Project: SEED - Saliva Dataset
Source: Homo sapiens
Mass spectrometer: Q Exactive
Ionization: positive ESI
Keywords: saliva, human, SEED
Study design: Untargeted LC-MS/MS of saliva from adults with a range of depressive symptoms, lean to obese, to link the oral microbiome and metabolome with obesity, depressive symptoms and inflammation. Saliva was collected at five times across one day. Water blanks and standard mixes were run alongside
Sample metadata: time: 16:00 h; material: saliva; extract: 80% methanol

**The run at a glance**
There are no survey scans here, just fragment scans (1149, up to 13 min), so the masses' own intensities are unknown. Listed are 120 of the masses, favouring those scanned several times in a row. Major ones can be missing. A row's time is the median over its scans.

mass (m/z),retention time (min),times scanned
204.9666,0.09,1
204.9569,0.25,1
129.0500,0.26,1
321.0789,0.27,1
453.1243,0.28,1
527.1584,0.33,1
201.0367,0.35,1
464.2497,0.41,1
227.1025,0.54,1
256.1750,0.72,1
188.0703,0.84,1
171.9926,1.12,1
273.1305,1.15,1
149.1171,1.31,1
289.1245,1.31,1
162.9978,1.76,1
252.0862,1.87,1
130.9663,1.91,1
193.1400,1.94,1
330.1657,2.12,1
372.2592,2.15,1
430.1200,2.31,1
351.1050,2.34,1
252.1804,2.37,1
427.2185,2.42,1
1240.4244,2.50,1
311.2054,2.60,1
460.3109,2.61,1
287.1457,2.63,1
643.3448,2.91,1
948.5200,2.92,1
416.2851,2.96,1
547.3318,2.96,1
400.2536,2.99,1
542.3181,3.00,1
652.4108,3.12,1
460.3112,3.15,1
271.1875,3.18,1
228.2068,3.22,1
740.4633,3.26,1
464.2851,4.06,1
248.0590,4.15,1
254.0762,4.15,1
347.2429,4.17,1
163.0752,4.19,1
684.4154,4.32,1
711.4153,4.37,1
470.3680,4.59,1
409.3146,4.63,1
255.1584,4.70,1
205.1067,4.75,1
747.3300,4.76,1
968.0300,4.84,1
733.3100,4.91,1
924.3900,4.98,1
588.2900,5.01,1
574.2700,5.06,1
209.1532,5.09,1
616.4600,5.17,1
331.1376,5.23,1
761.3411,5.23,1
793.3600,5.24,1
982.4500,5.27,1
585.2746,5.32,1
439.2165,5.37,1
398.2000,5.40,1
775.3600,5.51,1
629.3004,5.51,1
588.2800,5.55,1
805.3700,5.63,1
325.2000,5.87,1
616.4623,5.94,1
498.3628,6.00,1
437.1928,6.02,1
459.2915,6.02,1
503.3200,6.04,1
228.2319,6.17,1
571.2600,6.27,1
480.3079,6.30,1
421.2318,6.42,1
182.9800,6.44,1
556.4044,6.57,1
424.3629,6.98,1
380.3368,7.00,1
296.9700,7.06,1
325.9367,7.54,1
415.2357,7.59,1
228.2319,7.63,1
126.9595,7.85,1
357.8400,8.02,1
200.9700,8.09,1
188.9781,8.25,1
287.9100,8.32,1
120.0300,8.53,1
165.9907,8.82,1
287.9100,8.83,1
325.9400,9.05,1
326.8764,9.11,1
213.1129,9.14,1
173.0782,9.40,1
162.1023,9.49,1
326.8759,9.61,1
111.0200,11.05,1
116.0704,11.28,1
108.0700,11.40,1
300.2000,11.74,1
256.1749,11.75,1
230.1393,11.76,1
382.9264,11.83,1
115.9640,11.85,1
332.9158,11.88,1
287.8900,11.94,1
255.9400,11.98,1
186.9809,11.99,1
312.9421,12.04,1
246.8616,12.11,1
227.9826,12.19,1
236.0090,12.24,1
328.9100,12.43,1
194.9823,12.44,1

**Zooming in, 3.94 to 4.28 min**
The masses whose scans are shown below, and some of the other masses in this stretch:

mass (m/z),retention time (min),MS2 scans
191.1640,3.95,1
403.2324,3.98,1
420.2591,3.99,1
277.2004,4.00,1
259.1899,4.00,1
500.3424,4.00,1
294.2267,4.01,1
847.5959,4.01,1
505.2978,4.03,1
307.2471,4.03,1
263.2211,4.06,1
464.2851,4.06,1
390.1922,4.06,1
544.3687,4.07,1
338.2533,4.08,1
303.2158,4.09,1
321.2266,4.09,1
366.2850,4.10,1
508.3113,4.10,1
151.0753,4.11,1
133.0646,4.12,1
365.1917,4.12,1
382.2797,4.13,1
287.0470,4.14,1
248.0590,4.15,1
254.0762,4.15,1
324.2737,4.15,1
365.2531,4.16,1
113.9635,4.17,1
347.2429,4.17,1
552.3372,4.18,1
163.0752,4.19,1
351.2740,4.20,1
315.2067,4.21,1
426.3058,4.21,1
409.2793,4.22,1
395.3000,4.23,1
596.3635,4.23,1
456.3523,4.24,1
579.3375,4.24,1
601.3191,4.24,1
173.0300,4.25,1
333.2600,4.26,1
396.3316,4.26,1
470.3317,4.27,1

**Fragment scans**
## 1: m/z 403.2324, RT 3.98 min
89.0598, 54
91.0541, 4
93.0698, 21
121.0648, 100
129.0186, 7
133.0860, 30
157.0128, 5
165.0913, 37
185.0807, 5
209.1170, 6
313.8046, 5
Likely OCCOCCOCCOCCOCCOCCOCCOc1ccccc1 (C20H34O8, [M+H]+). Likely class: Phenol ethers.
Candidates for C20H34O8 [M+H]+, with the chance of each: OCCOCCOCCOCCOCCOCCOCCOc1ccccc1: 0.72; not listed: 0.28
Peak formulas, by exact mass: 89.0598 C4H9O2+ from *CCOCCO; 91.0541 C7H7+; 93.0698 C7H9+; 121.0648 C8H9O+ from *CCOc1ccccc1; 129.0186 C5H5O4+; 133.0860 C6H13O3+ from *CCOCCOCCO; 157.0128 C6H5O5+; 165.0913 C10H13O2+ from *CCOCCOc1ccccc1; 185.0807 C9H13O4+; 209.1170 C12H17O3+ from *CCOCCOCCOc1ccccc1

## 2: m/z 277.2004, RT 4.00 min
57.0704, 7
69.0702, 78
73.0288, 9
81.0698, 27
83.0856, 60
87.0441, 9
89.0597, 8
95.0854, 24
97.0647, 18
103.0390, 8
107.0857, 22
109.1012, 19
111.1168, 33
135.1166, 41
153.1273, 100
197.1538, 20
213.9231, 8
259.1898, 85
Ion C14H29O5+, likely [M+H]+ of C14H28O5; structure open.
Candidates for C14H28O5 [M+H]+, with the chance of each: O=C(CCCCCCCCCO)OCCOCCO (in silico): 0.09; CCCCCCCC(O)CC(=O)OCCOCCO (in silico): 0.04; not listed: 0.87
Peak formulas, by exact mass: 57.0704 C4H9+; 69.0702 C5H9+; 73.0288 C3H5O2+; 81.0698 C6H9+; 83.0856 C6H11+; 87.0441 C4H7O2+; 89.0597 C4H9O2+; 95.0854 C7H11+; 97.0647 C6H9O+; 103.0390 C4H7O3+; 107.0857 C8H11+; 109.1012 C8H13+; 111.1168 C8H15+; 135.1166 C10H15+; 197.1538 C12H21O2+; 259.1898 C14H27O4+ loss of H2O

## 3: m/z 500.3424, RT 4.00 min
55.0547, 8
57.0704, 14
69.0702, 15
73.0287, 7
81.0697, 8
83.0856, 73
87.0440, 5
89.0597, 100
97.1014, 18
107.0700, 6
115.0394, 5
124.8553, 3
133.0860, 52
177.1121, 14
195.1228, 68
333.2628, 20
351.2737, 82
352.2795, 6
Ion C23H50NO10+, likely [M+NH4]+ of C23H46O10; structure open.
Peak formulas, by exact mass: 55.0547 C4H7+; 57.0704 C4H9+; 69.0702 C5H9+; 73.0287 C3H5O2+; 81.0697 C6H9+; 83.0856 C6H11+; 87.0440 C4H7O2+; 89.0597 C4H9O2+; 97.1014 C7H13+; 107.0700 C4H11O3+; 115.0394 C5H7O3+; 133.0860 C6H13O3+; 177.1121 C8H17O4+; 195.1228 C8H19O5+; 333.2628 C18H37O5+; 351.2737 C18H39O6+

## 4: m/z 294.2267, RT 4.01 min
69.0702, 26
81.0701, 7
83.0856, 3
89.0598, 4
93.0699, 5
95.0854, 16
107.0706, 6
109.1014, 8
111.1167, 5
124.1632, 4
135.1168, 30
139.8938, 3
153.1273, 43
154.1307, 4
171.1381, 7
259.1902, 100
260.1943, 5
Comes out with scan 2, and together they fit one molecule, C14H28O5, as [M+H]+ there and [M+NH4]+ here. So this ion is probably C14H32NO5+.
Peak formulas, by exact mass: 69.0702 C5H9+; 81.0701 C6H9+; 89.0598 C4H9O2+; 93.0699 C7H9+; 95.0854 C7H11+; 107.0706 C4H11O3+; 109.1014 C8H13+; 111.1167 C8H15+; 135.1168 C10H15+; 153.1273 C10H17O+; 259.1902 C14H27O4+ loss of H2O + NH3

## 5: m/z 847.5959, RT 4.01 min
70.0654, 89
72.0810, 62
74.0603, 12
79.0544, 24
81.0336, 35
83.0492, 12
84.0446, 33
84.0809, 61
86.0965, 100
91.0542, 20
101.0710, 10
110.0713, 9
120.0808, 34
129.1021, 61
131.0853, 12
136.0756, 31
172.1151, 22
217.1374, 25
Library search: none. No formula scored well. Small ions: 136.0756 C8H10NO+, 131.0853 C10H11+, 129.1021 C6H13N2O+, 120.0808 C8H10N+, 110.0713 C5H8N3+, 101.0710 C4H9N2O+, 91.0542 C7H7+, 86.0965 C5H12N+, 84.0809 C5H10N+, 84.0446 C4H6NO+, 83.0492 C5H7O+, 81.0336 C5H5O+, 79.0544 C6H7+, 74.0603 C3H8NO+, 72.0810 C4H10N+, 70.0654 C4H8N+.

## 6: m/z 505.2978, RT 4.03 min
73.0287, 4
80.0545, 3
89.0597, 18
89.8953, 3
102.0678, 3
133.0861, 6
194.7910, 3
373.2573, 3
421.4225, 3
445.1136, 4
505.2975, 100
Elutes with scan 3, and together they fit one molecule, C23H46O10, as [M+NH4]+ there and [M+Na]+ here. That would make the ion C23H46NaO10+.
Peak formulas, by exact mass: 73.0287 C3H5O2+; 89.0597 C4H9O2+; 133.0861 C6H13O3+; 373.2573 C20H37O6+; 505.2975 C23H46NaO10+ (precursor)

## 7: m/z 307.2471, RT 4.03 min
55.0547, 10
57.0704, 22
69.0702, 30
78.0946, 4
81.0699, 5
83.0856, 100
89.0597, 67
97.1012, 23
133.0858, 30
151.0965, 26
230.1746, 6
Ion C16H35O5+, likely [M+H]+ of C16H34O5; structure open.
Candidates for C16H34O5 [M+H]+, with the chance of each: 10-[2-[2-(2-hydroxyethoxy)ethoxy]ethoxy]decan-1-ol, OCCCCCCCCCCOCCOCCOCCO (in silico): 0.13; not listed: 0.87
Peak formulas, by exact mass: 55.0547 C4H7+; 57.0704 C4H9+; 69.0702 C5H9+; 81.0699 C6H9+; 83.0856 C6H11+; 89.0597 C4H9O2+; 97.1012 C7H13+; 133.0858 C6H13O3+; 151.0965 C6H15O4+

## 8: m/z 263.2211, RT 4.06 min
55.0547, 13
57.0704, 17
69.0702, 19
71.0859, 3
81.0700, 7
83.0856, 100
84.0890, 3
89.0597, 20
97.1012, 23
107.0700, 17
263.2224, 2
Ion C14H31O4+, likely [M+H]+ of C14H30O4; structure open.
Candidates for C14H30O4 [M+H]+, with the chance of each: 1-[2-(2-hydroxyethoxy)ethoxy]decan-2-ol, CCCCCCCCC(O)COCCOCCO: 0.08; OCCCCCCCCCCOCCOCCO (in silico): 0.07; not listed: 0.85
Peak formulas, by exact mass: 55.0547 C4H7+; 57.0704 C4H9+; 69.0702 C5H9+; 81.0700 C6H9+; 83.0856 C6H11+; 97.1012 C7H13+; 107.0700 C4H11O3+; 263.2224 C14H31O4+ (precursor)

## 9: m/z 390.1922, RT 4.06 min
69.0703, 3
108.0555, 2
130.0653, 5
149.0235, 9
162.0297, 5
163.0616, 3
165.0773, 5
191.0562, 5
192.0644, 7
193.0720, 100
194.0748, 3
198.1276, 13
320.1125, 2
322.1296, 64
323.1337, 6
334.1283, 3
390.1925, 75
Neutral formula C22H23N5O2 ([M+H]+); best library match Roquefortine C, SMILES C=CC(C)(C)C12CC3C(O)=NC(=Cc4cnc[nH]4)C(=O)N3C1Nc1ccccc12.
Peak formulas, by exact mass: 69.0703 C5H9+ from *C(C)(C)C=C; 108.0555 C5H6N3+; 130.0653 C9H8N+; 162.0297 C7H4N3O2+; 163.0616 C7H7N4O+; 165.0773 C7H9N4O+; 191.0562 C8H7N4O2+; 193.0720 C8H9N4O2+; 198.1276 C14H16N+; 322.1296 C17H16N5O2+ from *C12CC3C(O)=NC(=Cc4cnc[nH]4)C(=O)N3C1Nc1ccccc12; 390.1925 C22H24N5O2+ (precursor)

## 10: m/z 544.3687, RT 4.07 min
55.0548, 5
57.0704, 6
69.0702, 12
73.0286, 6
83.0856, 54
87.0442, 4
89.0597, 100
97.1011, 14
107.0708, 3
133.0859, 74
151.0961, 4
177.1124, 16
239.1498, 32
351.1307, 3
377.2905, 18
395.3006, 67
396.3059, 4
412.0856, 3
Ion C25H54NO11+, likely [M+NH4]+ of C25H50O11; structure open.
Peak formulas, by exact mass: 55.0548 C4H7+; 57.0704 C4H9+; 69.0702 C5H9+; 73.0286 C3H5O2+; 83.0856 C6H11+; 87.0442 C4H7O2+; 89.0597 C4H9O2+; 97.1011 C7H13+; 133.0859 C6H13O3+; 151.0961 C6H15O4+; 177.1124 C8H17O4+; 239.1498 C10H23O6+; 377.2905 C20H41O6+; 395.3006 C20H43O7+

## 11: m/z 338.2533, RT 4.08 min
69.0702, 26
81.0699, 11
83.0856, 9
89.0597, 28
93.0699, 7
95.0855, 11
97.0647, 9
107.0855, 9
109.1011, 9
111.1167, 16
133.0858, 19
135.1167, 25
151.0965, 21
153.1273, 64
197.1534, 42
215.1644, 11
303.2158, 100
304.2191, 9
Ion C16H36NO6+, likely [M+NH4]+ of C16H32O6; structure open.
Peak formulas, by exact mass: 69.0702 C5H9+; 81.0699 C6H9+; 83.0856 C6H11+; 89.0597 C4H9O2+; 93.0699 C7H9+; 95.0855 C7H11+; 97.0647 C6H9O+; 107.0855 C8H11+; 109.1011 C8H13+; 111.1167 C8H15+; 133.0858 C6H13O3+; 135.1167 C10H15+; 151.0965 C6H15O4+; 153.1273 C10H17O+; 303.2158 C16H31O5+ loss of H2O + NH3

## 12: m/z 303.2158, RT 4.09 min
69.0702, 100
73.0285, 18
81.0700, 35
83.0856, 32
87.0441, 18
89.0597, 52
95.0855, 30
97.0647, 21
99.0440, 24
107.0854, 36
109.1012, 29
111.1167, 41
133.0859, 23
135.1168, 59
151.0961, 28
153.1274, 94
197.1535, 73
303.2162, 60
Comes out with scan 11, and together they fit one molecule, C16H32O6, as [M+NH4]+ there and [M+H-H2O]+ here. The ion is then C16H31O5+.
Peak formulas, by exact mass: 69.0702 C5H9+; 73.0285 C3H5O2+; 81.0700 C6H9+; 83.0856 C6H11+; 87.0441 C4H7O2+; 89.0597 C4H9O2+; 95.0855 C7H11+; 97.0647 C6H9O+; 99.0440 C5H7O2+; 107.0854 C8H11+; 109.1012 C8H13+; 111.1167 C8H15+; 133.0859 C6H13O3+; 135.1168 C10H15+; 151.0961 C6H15O4+; 153.1274 C10H17O+; 197.1535 C12H21O2+; 303.2162 C16H31O5+ (precursor)

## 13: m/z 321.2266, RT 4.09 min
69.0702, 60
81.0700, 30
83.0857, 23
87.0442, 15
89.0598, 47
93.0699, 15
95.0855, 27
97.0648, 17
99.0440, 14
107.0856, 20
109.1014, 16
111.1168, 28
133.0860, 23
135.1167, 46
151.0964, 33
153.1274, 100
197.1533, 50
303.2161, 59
Elutes with scan 11, and together they fit one molecule, C16H32O6, as [M+NH4]+ there and [M+H]+ here. That would make the ion C16H33O6+.
Peak formulas, by exact mass: 69.0702 C5H9+; 81.0700 C6H9+; 83.0857 C6H11+; 87.0442 C4H7O2+; 89.0598 C4H9O2+; 93.0699 C7H9+; 95.0855 C7H11+; 97.0648 C6H9O+; 99.0440 C5H7O2+; 107.0856 C8H11+; 109.1014 C8H13+; 111.1168 C8H15+; 133.0860 C6H13O3+; 135.1167 C10H15+; 151.0964 C6H15O4+; 153.1274 C10H17O+; 303.2161 C16H31O5+ loss of H2O

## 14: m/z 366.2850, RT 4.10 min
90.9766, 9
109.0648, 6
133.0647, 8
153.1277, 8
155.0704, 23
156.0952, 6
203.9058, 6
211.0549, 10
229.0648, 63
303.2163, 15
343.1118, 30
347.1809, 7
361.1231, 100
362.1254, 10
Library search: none. No formula scored well. Small ions: 155.0704 C8H11O3+, 153.1277 C10H17O+, 109.0648 C7H9O+.

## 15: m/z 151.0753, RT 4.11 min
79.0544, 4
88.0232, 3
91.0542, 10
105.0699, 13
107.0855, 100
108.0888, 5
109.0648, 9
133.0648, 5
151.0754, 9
Ion C9H11O2+, likely [M+H]+ of C9H10O2; structure open. Likely class: Benzene and substituted derivatives.
Candidates for C9H10O2 [M+H]+, with the chance of each: 3,4-Dimethylbenzoic acid, Cc1ccc(C(=O)O)cc1C: 0.23; Hydrocinnamic acid, O=C(O)CCc1ccccc1: 0.09; 3,5-dimethylbenzoic acid, Cc1cc(C)cc(C(=O)O)c1: 0.08; 2,3-dimethylbenzoic acid, Cc1cccc(C(=O)O)c1C: 0.07; 2,4-dimethylbenzoic acid, Cc1ccc(C(=O)O)c(C)c1: 0.05; not listed: 0.48
Peak formulas, by exact mass: 91.0542 C7H7+ loss of C2H4O2; 105.0699 C8H9+ loss of CH2O2; 107.0855 C8H11+ loss of CO2; 109.0648 C7H9O+ loss of C2H2O; 133.0648 C9H9O+ loss of H2O; 151.0754 C9H11O2+ (precursor)

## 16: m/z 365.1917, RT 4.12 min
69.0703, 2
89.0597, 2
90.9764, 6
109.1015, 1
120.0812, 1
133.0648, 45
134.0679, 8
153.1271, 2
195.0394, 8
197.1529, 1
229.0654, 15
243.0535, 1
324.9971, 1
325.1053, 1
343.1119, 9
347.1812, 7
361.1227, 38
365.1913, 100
Comes out with scan 11, and the two masses fit one molecule, C16H32O6, as [M+NH4]+ there and [M+2Na-H]+ here. Without that clue: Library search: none. No formula scored well. Losses from the precursor: H2O to 347.1812. Small ions: 153.1271 C10H17O+, 89.0597 C4H9O2+, 69.0703 C5H9+.

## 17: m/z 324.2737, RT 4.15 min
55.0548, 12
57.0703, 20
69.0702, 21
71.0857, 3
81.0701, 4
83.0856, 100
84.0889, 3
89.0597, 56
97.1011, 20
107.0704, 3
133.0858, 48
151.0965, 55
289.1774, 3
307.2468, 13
Ion C16H38NO5+, likely [M+NH4]+ of C16H34O5; structure open.
Candidates for C16H34O5 [M+NH4]+, with the chance of each: 10-[2-[2-(2-hydroxyethoxy)ethoxy]ethoxy]decan-1-ol, OCCCCCCCCCCOCCOCCOCCO (in silico): 0.15; 1-[2-[2-(2-hydroxyethoxy)ethoxy]ethoxy]decan-2-ol, CCCCCCCCC(O)COCCOCCOCCO: 0.05; not listed: 0.80
Peak formulas, by exact mass: 55.0548 C4H7+; 57.0703 C4H9+; 69.0702 C5H9+; 81.0701 C6H9+; 83.0856 C6H11+; 89.0597 C4H9O2+; 97.1011 C7H13+; 133.0858 C6H13O3+; 151.0965 C6H15O4+; 307.2468 C16H35O5+ loss of NH3

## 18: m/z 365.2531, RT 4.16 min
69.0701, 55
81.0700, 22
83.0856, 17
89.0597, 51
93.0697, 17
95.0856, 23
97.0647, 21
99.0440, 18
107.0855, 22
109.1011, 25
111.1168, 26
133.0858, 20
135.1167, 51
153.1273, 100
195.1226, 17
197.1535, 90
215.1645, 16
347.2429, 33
Tentatively O=C(CCCCCCCCCO)OCCOCCOCCOCCO or a related isomer (C18H36O7, [M+H]+). Likely class: Fatty Acyls.
Candidates for C18H36O7 [M+H]+, with the chance of each: O=C(CCCCCCCCCO)OCCOCCOCCOCCO: 0.32; not listed: 0.68
Peak formulas, by exact mass: 69.0701 C5H9+; 81.0700 C6H9+; 83.0856 C6H11+; 89.0597 C4H9O2+; 93.0697 C7H9+; 95.0856 C7H11+; 97.0647 C6H9O+; 99.0440 C5H7O2+; 107.0855 C8H11+; 109.1011 C8H13+; 111.1168 C8H15+; 133.0858 C6H13O3+; 135.1167 C10H15+; 153.1273 C10H17O+; 195.1226 C8H19O5+; 197.1535 C12H21O2+; 215.1645 C12H23O3+; 347.2429 C18H35O6+ loss of H2O

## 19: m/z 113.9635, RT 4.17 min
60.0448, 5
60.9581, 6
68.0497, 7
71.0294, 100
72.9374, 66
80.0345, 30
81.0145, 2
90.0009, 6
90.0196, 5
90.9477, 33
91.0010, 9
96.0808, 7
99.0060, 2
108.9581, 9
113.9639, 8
Likely iron adduct ion: FeC2H4NO+. A better scan would help confirm this.

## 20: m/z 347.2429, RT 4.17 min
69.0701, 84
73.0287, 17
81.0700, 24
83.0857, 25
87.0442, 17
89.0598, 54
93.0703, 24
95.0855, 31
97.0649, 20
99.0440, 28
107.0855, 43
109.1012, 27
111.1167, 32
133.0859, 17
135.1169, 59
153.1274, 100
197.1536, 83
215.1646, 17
Elutes with scan 18, and together they fit one molecule, C18H36O7, as [M+H]+ there and [M+H-H2O]+ here. So this ion is probably C18H35O6+.
Peak formulas, by exact mass: 69.0701 C5H9+; 73.0287 C3H5O2+; 81.0700 C6H9+; 83.0857 C6H11+; 87.0442 C4H7O2+; 89.0598 C4H9O2+; 93.0703 C7H9+; 95.0855 C7H11+; 97.0649 C6H9O+; 99.0440 C5H7O2+; 107.0855 C8H11+; 109.1012 C8H13+; 111.1167 C8H15+; 133.0859 C6H13O3+; 135.1169 C10H15+; 153.1274 C10H17O+; 197.1536 C12H21O2+; 215.1646 C12H23O3+

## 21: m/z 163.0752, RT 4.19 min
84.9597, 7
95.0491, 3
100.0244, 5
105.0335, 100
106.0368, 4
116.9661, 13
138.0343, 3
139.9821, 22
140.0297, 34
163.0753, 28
Composition C10H11O2+; not identified further.
Candidates, with the chance of each: 3-hydroxypropyl benzoate, O=C(OCCCO)c1ccccc1 as [M+H-H2O]+: 0.05; Benzoylacetone, CC(=O)CC(=O)c1ccccc1 as [M+H]+: 0.05; Allyl benzoate, C=CCOC(=O)c1ccccc1 as [M+H]+: 0.04; not listed: 0.86
Peak formulas, by exact mass: 105.0335 C7H5O+ loss of C3H6O; 163.0753 C10H11O2+ (precursor)

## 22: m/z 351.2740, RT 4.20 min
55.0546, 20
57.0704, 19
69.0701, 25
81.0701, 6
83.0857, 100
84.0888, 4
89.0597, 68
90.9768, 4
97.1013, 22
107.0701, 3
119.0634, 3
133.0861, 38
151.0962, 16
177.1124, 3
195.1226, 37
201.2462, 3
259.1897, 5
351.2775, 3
Composition C18H39O6+; not identified further. Likely class: Organooxygen compounds. May be an in-source fragment.
Peak formulas, by exact mass: 55.0546 C4H7+; 57.0704 C4H9+; 69.0701 C5H9+; 81.0701 C6H9+; 83.0857 C6H11+; 89.0597 C4H9O2+; 97.1013 C7H13+; 133.0861 C6H13O3+; 151.0962 C6H15O4+; 195.1226 C8H19O5+; 351.2775 C18H39O6+ (precursor)

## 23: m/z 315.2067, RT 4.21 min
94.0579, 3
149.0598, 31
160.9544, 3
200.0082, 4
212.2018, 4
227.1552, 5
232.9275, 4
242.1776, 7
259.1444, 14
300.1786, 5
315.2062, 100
Best ion formula, uncertain: C19H27N2O2+.
Peak formulas, by exact mass: 149.0598 C9H9O2+; 227.1552 C15H19N2+ loss of C4H8O2; 242.1776 C16H22N2+•; 259.1444 C15H19N2O2+ loss of C4H8; 315.2062 C19H27N2O2+ (precursor)

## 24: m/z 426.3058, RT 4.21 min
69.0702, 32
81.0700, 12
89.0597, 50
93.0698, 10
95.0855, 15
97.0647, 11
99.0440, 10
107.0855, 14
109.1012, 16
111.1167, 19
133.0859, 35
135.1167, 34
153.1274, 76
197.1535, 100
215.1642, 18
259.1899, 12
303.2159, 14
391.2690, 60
Ion C20H44NO8+, likely [M+NH4]+ of C20H40O8; structure open.
Candidates for C20H40O8 [M+NH4]+, with the chance of each: O=C(CCCCCCCCCO)OCCOCCOCCOCCOCCO (in silico): 0.11; not listed: 0.89
Peak formulas, by exact mass: 69.0702 C5H9+; 81.0700 C6H9+; 89.0597 C4H9O2+; 93.0698 C7H9+; 95.0855 C7H11+; 97.0647 C6H9O+; 99.0440 C5H7O2+; 107.0855 C8H11+; 109.1012 C8H13+; 111.1167 C8H15+; 133.0859 C6H13O3+; 135.1167 C10H15+; 153.1274 C10H17O+; 197.1535 C12H21O2+; 215.1642 C12H23O3+; 391.2690 C20H39O7+ loss of H2O + NH3

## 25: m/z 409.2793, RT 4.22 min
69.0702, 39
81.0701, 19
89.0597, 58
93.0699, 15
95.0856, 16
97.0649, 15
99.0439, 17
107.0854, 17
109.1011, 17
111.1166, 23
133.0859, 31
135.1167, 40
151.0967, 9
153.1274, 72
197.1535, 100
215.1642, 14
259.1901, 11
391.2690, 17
Comes out with scan 24, and together they fit one molecule, C20H40O8, as [M+NH4]+ there and [M+H]+ here. Tentatively CCCCCCCC(=O)OCCOCCOCCOCCOCCOCCO or a related isomer (C20H40O8, [M+H]+). Likely class: Fatty Acyls.
Peak formulas, by exact mass: 69.0702 C5H9+; 81.0701 C6H9+; 89.0597 C4H9O2+; 93.0699 C7H9+; 95.0856 C7H11+; 97.0649 C6H9O+; 99.0439 C5H7O2+; 107.0854 C8H11+; 109.1011 C8H13+; 111.1166 C8H15+; 133.0859 C6H13O3+; 135.1167 C10H15+; 151.0967 C6H15O4+; 153.1274 C10H17O+; 197.1535 C12H21O2+; 215.1642 C12H23O3+; 259.1901 C14H27O4+; 391.2690 C20H39O7+ loss of H2O

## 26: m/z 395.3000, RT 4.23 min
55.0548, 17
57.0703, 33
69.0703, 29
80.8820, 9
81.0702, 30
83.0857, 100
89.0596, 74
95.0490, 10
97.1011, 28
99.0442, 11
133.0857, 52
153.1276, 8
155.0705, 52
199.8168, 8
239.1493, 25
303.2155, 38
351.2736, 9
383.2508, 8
Ion C20H43O7+, likely [M+H]+ of C20H42O7; structure open. Likely class: Organooxygen compounds.
Candidates for C20H42O7 [M+H]+, with the chance of each: OCCCCCCCCCCOCCOCCOCCOCCOCCO (in silico): 0.16; CCCCCCCCC(O)COCCOCCOCCOCCOCCO: 0.04; not listed: 0.80
Peak formulas, by exact mass: 55.0548 C4H7+; 57.0703 C4H9+; 69.0703 C5H9+; 81.0702 C6H9+; 83.0857 C6H11+; 89.0596 C4H9O2+; 95.0490 C6H7O+; 97.1011 C7H13+; 99.0442 C5H7O2+; 133.0857 C6H13O3+; 153.1276 C10H17O+; 155.0705 C8H11O3+; 239.1493 C10H23O6+; 351.2736 C18H39O6+ loss of C2H4O

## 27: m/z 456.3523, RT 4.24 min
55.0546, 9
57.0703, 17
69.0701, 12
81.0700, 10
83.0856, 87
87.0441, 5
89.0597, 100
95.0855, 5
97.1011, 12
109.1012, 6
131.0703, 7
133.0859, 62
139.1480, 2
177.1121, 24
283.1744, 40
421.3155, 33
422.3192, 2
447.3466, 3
Ion C22H50NO8+, likely [M+NH4]+ of C22H46O8; structure open. Likely class: Organooxygen compounds.
Peak formulas, by exact mass: 55.0546 C4H7+; 57.0703 C4H9+; 69.0701 C5H9+; 81.0700 C6H9+; 83.0856 C6H11+; 87.0441 C4H7O2+; 89.0597 C4H9O2+; 95.0855 C7H11+; 97.1011 C7H13+; 109.1012 C8H13+; 131.0703 C6H11O3+; 133.0859 C6H13O3+; 177.1121 C8H17O4+; 283.1744 C12H27O7+; 421.3155 C22H45O7+ loss of H2O + NH3

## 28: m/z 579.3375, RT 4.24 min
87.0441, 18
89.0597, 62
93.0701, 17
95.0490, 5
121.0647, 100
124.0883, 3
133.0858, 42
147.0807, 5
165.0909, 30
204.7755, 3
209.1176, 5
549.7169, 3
[M+H]+ of C28H50O12; best candidate, uncertain: OCCOCCOCCOCCOCCOCCOCCOCCOCCOCCOCCOc1ccccc1. Likely class: Phenol ethers.
Candidates for C28H50O12 [M+H]+, with the chance of each: OCCOCCOCCOCCOCCOCCOCCOCCOCCOCCOCCOc1ccccc1: 0.68; not listed: 0.32
Peak formulas, by exact mass: 87.0441 C4H7O2+; 89.0597 C4H9O2+; 93.0701 C7H9+; 95.0490 C6H7O+; 121.0647 C8H9O+; 133.0858 C6H13O3+; 147.0807 C10H11O+; 165.0909 C10H13O2+; 209.1176 C12H17O3+

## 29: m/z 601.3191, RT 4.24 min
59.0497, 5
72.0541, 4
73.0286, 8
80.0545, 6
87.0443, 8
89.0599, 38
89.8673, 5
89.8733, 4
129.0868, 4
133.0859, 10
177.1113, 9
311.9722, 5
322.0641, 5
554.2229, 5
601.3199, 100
Elutes with scan 28, and the two masses fit one molecule, C28H50O12, as [M+H]+ there and [M+Na]+ here. [M+Na]+ of C28H50O12; best candidate, uncertain: OCCOCCOCCOCCOCCOCCOCCOCCOCCOCCOCCOc1ccccc1. Another ion of the same compound would help confirm this.
Peak formulas, by exact mass: 59.0497 C3H7O+; 73.0286 C3H5O2+; 87.0443 C4H7O2+; 89.0599 C4H9O2+; 133.0859 C6H13O3+; 177.1113 C8H17O4+; 601.3199 C28H50NaO12+ (precursor)

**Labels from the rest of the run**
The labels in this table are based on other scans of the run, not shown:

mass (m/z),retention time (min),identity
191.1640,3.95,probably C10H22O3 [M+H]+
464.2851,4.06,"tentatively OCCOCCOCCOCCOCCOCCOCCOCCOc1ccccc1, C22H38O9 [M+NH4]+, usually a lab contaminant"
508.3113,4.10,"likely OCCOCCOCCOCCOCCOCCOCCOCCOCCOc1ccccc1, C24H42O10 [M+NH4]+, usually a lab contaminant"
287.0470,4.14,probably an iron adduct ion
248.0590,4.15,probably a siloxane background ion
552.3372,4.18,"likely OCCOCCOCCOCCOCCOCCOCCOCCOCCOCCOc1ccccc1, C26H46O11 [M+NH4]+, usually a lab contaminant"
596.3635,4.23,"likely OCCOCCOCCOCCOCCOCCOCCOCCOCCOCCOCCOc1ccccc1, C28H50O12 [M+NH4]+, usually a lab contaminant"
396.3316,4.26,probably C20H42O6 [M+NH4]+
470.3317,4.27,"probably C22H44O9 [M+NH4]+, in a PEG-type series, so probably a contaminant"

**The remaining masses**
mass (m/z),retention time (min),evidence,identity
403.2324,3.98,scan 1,"likely OCCOCCOCCOCCOCCOCCOCCOc1ccccc1, C20H34O8 [M+H]+, usually a lab contaminant"
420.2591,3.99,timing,"probably [M+NH4]+ of the molecule that gives 403.2324 (likely OCCOCCOCCOCCOCCOCCOCCOc1ccccc1), usually a lab contaminant"
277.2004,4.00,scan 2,"probably C14H28O5 [M+H]+, in a PEG-type series, so probably a contaminant"
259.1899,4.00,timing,"probably [M+H-H2O]+ of the molecule that gives 277.2004 (C14H28O5), in a PEG-type series, so probably a contaminant"
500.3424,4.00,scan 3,probably C23H46O10 [M+NH4]+
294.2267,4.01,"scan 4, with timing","probably [M+NH4]+ of the molecule that gives 277.2004 (C14H28O5), in a PEG-type series, so probably a contaminant"
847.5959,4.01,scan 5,unknown
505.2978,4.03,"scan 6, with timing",probably [M+Na]+ of the molecule that gives 500.3424 (C23H46O10)
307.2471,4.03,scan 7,probably C16H34O5 [M+H]+
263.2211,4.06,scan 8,probably C14H30O4 [M+H]+
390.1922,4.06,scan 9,"putatively Roquefortine C, C22H23N5O2 [M+H]+"
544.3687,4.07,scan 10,probably C25H50O11 [M+NH4]+
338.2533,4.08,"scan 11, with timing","probably [M+NH4]+ of the molecule that gives 321.2266 (C16H32O6), in a PEG-type series, so probably a contaminant"
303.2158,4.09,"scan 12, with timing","probably [M+H-H2O]+ of the molecule that gives 321.2266 (C16H32O6), in a PEG-type series, so probably a contaminant"
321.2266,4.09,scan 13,"probably C16H32O6 [M+H]+, in a PEG-type series, so probably a contaminant"
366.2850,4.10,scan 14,unknown
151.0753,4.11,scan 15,probably C9H10O2 [M+H]+
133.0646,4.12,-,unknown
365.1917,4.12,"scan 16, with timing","probably [M+2Na-H]+ of the molecule that gives 321.2266 (C16H32O6), in a PEG-type series, so probably a contaminant"
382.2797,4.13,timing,"probably [M+NH4]+ of the molecule that gives 365.2531 (tentatively O=C(CCCCCCCCCO)OCCOCCOCCOCCO or an isomer), usually a lab contaminant"
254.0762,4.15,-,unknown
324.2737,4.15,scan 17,probably C16H34O5 [M+NH4]+
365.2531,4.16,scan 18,"tentatively O=C(CCCCCCCCCO)OCCOCCOCCOCCO or an isomer, C18H36O7 [M+H]+, usually a lab contaminant"
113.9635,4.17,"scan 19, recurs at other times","probably an iron adduct ion (perhaps background, or a peak's tail)"
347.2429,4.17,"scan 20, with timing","probably [M+H-H2O]+ of the molecule that gives 365.2531 (tentatively O=C(CCCCCCCCCO)OCCOCCOCCOCCO or an isomer), usually a lab contaminant"
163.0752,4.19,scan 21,C10H11O2+
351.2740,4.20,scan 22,C18H39O6+
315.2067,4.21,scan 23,tentatively C19H27N2O2+
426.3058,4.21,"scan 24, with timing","probably [M+NH4]+ of the molecule that gives 409.2793 (tentatively CCCCCCCC(=O)OCCOCCOCCOCCOCCOCCO or an isomer), usually a lab contaminant"
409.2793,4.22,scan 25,"tentatively CCCCCCCC(=O)OCCOCCOCCOCCOCCOCCO or an isomer, C20H40O8 [M+H]+, usually a lab contaminant"
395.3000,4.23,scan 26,probably C20H42O7 [M+H]+
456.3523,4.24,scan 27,probably C22H46O8 [M+NH4]+
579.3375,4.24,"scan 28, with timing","probably [M+H]+ of the molecule that gives 596.3635 (likely OCCOCCOCCOCCOCCOCCOCCOCCOCCOCCOCCOc1ccccc1), usually a lab contaminant"
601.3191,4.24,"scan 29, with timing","probably [M+Na]+ of the molecule that gives 596.3635 (likely OCCOCCOCCOCCOCCOCCOCCOCCOCCOCCOCCOc1ccccc1), usually a lab contaminant"
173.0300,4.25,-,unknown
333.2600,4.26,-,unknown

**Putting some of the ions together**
- At 3.98 min, 2 masses probably come from one molecule, likely OCCOCCOCCOCCOCCOCCOCCOc1ccccc1 (C20H34O8), usually a lab contaminant: 403.2324 [M+H]+ and 420.2591 [M+NH4]+.
- At 4.00 min, 3 masses probably come from one molecule, C14H28O5, in a PEG-type series, so probably a contaminant: 277.2004 [M+H]+, 294.2267 [M+NH4]+ and 259.1899 [M+H-H2O]+.
- At 4.00 min, 2 masses probably come from one molecule, C23H46O10: 500.3424 [M+NH4]+ and 505.2978 [M+Na]+.
- At 4.09 min, 4 masses probably come from one molecule, C16H32O6, in a PEG-type series, so probably a contaminant: 321.2266 [M+H]+, 338.2533 [M+NH4]+, 303.2158 [M+H-H2O]+ and 365.1917 [M+2Na-H]+.
- At 4.16 min, 3 masses probably come from one molecule, tentatively O=C(CCCCCCCCCO)OCCOCCOCCOCCO or an isomer (C18H36O7), usually a lab contaminant: 365.2531 [M+H]+, 382.2797 [M+NH4]+ and 347.2429 [M+H-H2O]+.
- At 4.22 min, 2 masses probably come from one molecule, tentatively CCCCCCCC(=O)OCCOCCOCCOCCOCCOCCO or an isomer (C20H40O8), usually a lab contaminant: 409.2793 [M+H]+ and 426.3058 [M+NH4]+.
- At 4.23 min, 3 masses probably come from one molecule, likely OCCOCCOCCOCCOCCOCCOCCOCCOCCOCCOCCOc1ccccc1 (C28H50O12), usually a lab contaminant: 596.3635 [M+NH4]+, 579.3375 [M+H]+ and 601.3191 [M+Na]+.